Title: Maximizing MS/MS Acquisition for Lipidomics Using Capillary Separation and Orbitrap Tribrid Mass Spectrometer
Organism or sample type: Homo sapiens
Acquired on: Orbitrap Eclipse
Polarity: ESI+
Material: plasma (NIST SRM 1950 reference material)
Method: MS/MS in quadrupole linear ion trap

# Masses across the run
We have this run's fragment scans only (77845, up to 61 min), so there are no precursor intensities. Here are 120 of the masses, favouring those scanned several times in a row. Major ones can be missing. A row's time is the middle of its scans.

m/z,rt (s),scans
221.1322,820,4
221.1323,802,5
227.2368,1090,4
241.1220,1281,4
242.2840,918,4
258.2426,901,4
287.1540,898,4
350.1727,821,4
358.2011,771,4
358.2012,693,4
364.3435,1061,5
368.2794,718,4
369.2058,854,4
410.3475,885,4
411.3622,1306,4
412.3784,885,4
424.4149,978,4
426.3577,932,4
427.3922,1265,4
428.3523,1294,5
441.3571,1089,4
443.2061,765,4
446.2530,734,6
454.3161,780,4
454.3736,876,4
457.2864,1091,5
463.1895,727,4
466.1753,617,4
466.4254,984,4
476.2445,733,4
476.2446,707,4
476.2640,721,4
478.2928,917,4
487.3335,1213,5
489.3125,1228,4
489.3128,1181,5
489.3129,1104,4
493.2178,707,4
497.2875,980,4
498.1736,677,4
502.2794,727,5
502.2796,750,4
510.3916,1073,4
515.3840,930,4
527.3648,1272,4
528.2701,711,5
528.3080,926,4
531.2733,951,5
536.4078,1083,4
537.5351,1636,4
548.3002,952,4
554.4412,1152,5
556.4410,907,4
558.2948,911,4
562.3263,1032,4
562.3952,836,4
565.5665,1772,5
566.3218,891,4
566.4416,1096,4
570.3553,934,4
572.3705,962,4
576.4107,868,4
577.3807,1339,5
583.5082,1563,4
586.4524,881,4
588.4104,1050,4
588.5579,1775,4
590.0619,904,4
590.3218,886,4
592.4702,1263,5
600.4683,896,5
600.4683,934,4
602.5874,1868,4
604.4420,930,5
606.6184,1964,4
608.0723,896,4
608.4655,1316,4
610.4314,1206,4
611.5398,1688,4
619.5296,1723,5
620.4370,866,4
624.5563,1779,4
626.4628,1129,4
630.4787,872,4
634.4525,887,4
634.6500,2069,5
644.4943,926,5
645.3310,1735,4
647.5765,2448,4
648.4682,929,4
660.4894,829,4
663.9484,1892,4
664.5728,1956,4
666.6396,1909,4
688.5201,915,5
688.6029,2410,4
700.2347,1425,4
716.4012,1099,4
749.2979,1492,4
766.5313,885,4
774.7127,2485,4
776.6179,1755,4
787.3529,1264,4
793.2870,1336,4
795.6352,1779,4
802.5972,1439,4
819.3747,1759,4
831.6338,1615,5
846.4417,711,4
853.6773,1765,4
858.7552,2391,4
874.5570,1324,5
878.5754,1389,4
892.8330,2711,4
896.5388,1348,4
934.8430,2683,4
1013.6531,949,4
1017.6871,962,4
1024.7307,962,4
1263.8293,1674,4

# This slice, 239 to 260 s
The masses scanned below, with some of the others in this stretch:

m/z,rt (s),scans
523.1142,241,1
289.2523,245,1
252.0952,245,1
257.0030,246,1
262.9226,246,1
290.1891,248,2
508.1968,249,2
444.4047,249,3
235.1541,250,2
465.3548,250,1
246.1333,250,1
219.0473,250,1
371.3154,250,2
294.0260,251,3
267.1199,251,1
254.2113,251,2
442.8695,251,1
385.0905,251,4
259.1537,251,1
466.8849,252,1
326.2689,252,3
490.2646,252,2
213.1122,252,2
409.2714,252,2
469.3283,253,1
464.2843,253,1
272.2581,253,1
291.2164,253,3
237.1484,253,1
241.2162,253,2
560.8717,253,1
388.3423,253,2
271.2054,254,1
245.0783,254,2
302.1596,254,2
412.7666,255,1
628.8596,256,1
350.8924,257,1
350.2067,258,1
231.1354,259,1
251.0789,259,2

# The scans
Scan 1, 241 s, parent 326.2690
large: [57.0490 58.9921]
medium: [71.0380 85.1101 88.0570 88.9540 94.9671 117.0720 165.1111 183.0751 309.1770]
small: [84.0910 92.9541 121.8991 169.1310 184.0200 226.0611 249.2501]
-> Best ion formula, uncertain: C19H36NO3+. A better scan would help confirm this. Much of the strong signal is not assigned to this ion.

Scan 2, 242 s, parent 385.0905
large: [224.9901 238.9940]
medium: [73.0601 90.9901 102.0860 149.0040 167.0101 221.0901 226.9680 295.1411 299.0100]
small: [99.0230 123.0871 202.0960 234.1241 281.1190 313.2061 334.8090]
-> Reads as siloxane background ion. A better scan would help confirm this. (p = 0.93)

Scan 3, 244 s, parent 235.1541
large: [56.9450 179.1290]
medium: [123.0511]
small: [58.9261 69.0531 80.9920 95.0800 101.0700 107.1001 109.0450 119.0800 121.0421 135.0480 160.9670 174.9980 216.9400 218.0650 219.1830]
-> Composition C11H23O5+; not identified further. A better scan would help confirm this.

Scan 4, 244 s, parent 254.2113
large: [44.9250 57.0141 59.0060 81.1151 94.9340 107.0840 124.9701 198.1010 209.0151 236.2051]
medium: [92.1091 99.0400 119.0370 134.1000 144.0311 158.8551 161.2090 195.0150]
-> Best ion formula, uncertain: C15H28NO2+.

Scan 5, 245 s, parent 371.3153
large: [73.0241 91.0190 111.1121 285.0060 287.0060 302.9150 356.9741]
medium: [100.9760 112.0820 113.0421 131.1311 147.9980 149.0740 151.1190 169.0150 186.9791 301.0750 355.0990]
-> Best ion formula, uncertain: C22H43O4+. Another ion of the same compound would help confirm this. Much of the strong signal is not assigned to this ion.

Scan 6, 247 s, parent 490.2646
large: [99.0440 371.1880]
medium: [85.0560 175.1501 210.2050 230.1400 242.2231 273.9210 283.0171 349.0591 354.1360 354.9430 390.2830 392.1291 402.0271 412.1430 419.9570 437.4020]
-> Best ion formula, uncertain: C23H40NO10+.

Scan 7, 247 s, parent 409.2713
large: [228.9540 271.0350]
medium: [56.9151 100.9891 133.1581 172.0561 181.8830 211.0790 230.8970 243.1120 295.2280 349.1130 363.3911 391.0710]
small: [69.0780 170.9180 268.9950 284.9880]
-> Best ion formula, uncertain: C22H42KO4+. Another ion of the same compound would help confirm this. Much of the strong signal is not assigned to this ion.

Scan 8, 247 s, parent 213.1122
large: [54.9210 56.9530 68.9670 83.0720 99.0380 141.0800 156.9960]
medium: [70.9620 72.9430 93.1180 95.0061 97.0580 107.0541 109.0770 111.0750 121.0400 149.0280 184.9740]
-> Best ion formula, uncertain: C11H17O4+. Another ion of the same compound would help confirm this. Much of the strong signal is not assigned to this ion.

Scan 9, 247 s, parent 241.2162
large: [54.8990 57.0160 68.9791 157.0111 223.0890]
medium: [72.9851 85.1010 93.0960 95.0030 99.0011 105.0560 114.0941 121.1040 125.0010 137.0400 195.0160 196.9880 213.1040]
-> Best ion formula, uncertain: C15H29O2+. Much of the strong signal is not assigned to this ion.

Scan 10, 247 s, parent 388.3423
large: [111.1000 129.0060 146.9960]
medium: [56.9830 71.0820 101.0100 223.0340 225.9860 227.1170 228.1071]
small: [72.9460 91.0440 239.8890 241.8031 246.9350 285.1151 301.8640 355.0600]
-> Best ion formula, uncertain: C22H46NO4+. Much of the strong signal is not assigned to this ion.

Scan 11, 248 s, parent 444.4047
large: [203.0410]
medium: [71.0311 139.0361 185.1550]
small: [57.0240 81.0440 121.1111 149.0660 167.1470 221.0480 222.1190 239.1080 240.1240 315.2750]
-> Composition C26H54NO4+; not identified further. A better scan would help confirm this. Much of the strong signal is not assigned to this ion.

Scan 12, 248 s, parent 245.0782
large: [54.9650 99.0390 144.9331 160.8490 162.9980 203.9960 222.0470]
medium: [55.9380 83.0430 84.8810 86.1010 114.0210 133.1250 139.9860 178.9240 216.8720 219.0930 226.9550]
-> Best ion formula, uncertain: C12H14NaO4+. Much of the strong signal is not assigned to this ion.

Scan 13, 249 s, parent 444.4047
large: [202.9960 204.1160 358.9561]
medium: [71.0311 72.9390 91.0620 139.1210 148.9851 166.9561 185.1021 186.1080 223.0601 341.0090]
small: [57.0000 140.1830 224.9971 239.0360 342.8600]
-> Best ion formula, uncertain: C26H54NO4+. Much of the strong signal is not assigned to this ion.

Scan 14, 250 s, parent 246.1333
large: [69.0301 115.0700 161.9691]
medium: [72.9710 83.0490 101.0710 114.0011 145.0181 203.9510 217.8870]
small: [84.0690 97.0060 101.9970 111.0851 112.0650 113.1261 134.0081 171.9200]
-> Unassigned.

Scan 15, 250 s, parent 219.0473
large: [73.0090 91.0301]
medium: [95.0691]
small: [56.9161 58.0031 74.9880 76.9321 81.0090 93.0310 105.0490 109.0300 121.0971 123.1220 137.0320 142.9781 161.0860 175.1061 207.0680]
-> Best ion formula, uncertain: C12H11O2S+. Another ion of the same compound would help confirm this. Much of the strong signal is not assigned to this ion.

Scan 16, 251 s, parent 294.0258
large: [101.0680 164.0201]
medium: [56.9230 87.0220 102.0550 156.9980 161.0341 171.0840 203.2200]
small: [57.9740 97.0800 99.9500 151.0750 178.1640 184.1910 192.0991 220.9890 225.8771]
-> No confident match or formula.

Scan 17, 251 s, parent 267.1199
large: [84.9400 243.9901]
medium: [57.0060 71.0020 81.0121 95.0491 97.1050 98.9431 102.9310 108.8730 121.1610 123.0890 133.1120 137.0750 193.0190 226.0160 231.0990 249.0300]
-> Precursor loses 2 H2O to 231.0990.

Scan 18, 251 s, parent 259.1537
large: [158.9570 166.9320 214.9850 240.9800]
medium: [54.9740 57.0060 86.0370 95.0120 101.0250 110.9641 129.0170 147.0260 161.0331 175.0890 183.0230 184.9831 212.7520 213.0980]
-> No confident match or formula.

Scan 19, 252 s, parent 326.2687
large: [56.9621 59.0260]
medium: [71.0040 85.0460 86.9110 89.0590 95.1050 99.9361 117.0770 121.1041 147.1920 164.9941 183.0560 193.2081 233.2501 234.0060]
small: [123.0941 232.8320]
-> Best ion formula, uncertain: C19H36NO3+. A better scan would help confirm this. Much of the strong signal is not assigned to this ion.

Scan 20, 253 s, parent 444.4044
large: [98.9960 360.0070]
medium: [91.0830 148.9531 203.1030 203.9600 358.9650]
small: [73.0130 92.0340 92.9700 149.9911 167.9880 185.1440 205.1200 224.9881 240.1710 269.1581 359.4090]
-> Best ion formula, uncertain: C26H54NO4+. Much of the strong signal is not assigned to this ion.

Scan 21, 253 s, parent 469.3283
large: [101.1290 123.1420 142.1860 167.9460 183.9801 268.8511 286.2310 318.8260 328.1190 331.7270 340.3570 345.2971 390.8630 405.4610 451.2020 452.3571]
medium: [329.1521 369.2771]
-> Best ion formula, uncertain: C28H46NaO4+. Another ion of the same compound would help confirm this.

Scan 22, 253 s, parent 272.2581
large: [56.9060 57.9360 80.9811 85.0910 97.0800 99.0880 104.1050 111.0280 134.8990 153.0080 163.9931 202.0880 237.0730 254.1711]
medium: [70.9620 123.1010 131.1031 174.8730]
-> Best ion formula, uncertain: C16H34NO2+. Much of the strong signal is not assigned to this ion.

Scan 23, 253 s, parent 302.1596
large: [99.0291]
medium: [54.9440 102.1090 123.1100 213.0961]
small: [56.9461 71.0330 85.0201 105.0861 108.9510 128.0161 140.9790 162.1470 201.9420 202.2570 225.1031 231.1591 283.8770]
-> Composition C14H24NO6+; not identified further. A better scan would help confirm this.

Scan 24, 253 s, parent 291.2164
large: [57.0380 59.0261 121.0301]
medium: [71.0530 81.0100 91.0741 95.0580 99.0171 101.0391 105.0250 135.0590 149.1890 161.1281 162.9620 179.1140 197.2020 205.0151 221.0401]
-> No confident match or formula.

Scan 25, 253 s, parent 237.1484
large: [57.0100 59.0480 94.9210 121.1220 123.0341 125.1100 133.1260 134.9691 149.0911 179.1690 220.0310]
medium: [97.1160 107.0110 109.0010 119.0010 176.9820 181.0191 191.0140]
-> Not annotated.

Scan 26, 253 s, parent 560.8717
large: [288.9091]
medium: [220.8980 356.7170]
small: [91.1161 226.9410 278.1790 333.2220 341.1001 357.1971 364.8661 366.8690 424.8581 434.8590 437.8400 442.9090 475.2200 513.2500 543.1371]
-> Reads as inorganic or metal-containing ion. (p = 0.65)

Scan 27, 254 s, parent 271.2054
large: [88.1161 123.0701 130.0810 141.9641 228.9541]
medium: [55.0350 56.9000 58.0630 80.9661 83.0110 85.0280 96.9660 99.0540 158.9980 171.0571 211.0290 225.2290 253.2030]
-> No confident match or formula.

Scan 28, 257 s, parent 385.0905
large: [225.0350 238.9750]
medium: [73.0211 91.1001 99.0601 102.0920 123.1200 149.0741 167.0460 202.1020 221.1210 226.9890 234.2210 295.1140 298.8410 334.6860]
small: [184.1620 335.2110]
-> Reads as siloxane background ion. A better scan would help confirm this. (p = 0.93)

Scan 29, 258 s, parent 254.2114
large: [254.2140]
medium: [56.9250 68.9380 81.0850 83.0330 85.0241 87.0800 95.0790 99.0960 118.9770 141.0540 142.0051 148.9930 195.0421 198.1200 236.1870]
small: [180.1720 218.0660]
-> No annotation.

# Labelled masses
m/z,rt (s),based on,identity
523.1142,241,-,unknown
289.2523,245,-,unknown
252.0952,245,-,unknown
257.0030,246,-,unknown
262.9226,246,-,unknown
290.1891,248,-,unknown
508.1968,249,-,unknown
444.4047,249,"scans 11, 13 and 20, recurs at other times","probably C26H54NO4+ (the spectrum may be mixed) (perhaps background, or a peak's tail)"
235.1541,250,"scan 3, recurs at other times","probably C11H23O5+ (perhaps background, or a peak's tail)"
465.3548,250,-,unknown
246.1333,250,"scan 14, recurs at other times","unknown (perhaps background, or a peak's tail)"
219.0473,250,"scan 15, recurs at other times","tentatively C12H11O2S+ (the spectrum may be mixed) (perhaps background, or a peak's tail)"
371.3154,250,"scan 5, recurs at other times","tentatively C22H43O4+ (the spectrum may be mixed) (perhaps background, or a peak's tail)"
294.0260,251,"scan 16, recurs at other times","unknown (perhaps background, or a peak's tail)"
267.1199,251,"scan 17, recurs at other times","unknown (perhaps background, or a peak's tail)"
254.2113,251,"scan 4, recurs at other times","tentatively C15H28NO2+ (perhaps background, or a peak's tail)"
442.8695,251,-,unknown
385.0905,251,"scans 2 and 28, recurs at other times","probably a siloxane background ion (perhaps background, or a peak's tail)"
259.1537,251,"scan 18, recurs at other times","unknown (perhaps background, or a peak's tail)"
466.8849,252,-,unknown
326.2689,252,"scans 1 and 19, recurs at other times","tentatively C19H36NO3+ (the spectrum may be mixed) (perhaps background, or a peak's tail)"
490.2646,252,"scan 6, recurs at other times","tentatively C23H40NO10+ (perhaps background, or a peak's tail)"
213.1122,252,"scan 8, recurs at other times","tentatively C11H17O4+ (the spectrum may be mixed) (perhaps background, or a peak's tail)"
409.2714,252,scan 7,tentatively C22H42KO4+ (the spectrum may be mixed)
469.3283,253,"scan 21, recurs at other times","tentatively C28H46NaO4+ (perhaps background, or a peak's tail)"
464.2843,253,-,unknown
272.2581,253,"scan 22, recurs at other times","tentatively C16H34NO2+ (the spectrum may be mixed) (perhaps background, or a peak's tail)"
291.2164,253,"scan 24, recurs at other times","unknown (perhaps background, or a peak's tail)"
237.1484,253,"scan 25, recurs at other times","unknown (perhaps background, or a peak's tail)"
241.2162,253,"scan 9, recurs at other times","tentatively C15H29O2+ (the spectrum may be mixed) (perhaps background, or a peak's tail)"
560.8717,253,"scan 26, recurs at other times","probably an inorganic or metal-containing ion (perhaps background, or a peak's tail)"
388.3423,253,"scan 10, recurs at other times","tentatively C22H46NO4+ (the spectrum may be mixed) (perhaps background, or a peak's tail)"
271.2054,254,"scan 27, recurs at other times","unknown (perhaps background, or a peak's tail)"
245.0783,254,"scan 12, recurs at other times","tentatively C12H14NaO4+ (the spectrum may be mixed) (perhaps background, or a peak's tail)"
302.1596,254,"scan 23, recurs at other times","probably C14H24NO6+ (perhaps background, or a peak's tail)"
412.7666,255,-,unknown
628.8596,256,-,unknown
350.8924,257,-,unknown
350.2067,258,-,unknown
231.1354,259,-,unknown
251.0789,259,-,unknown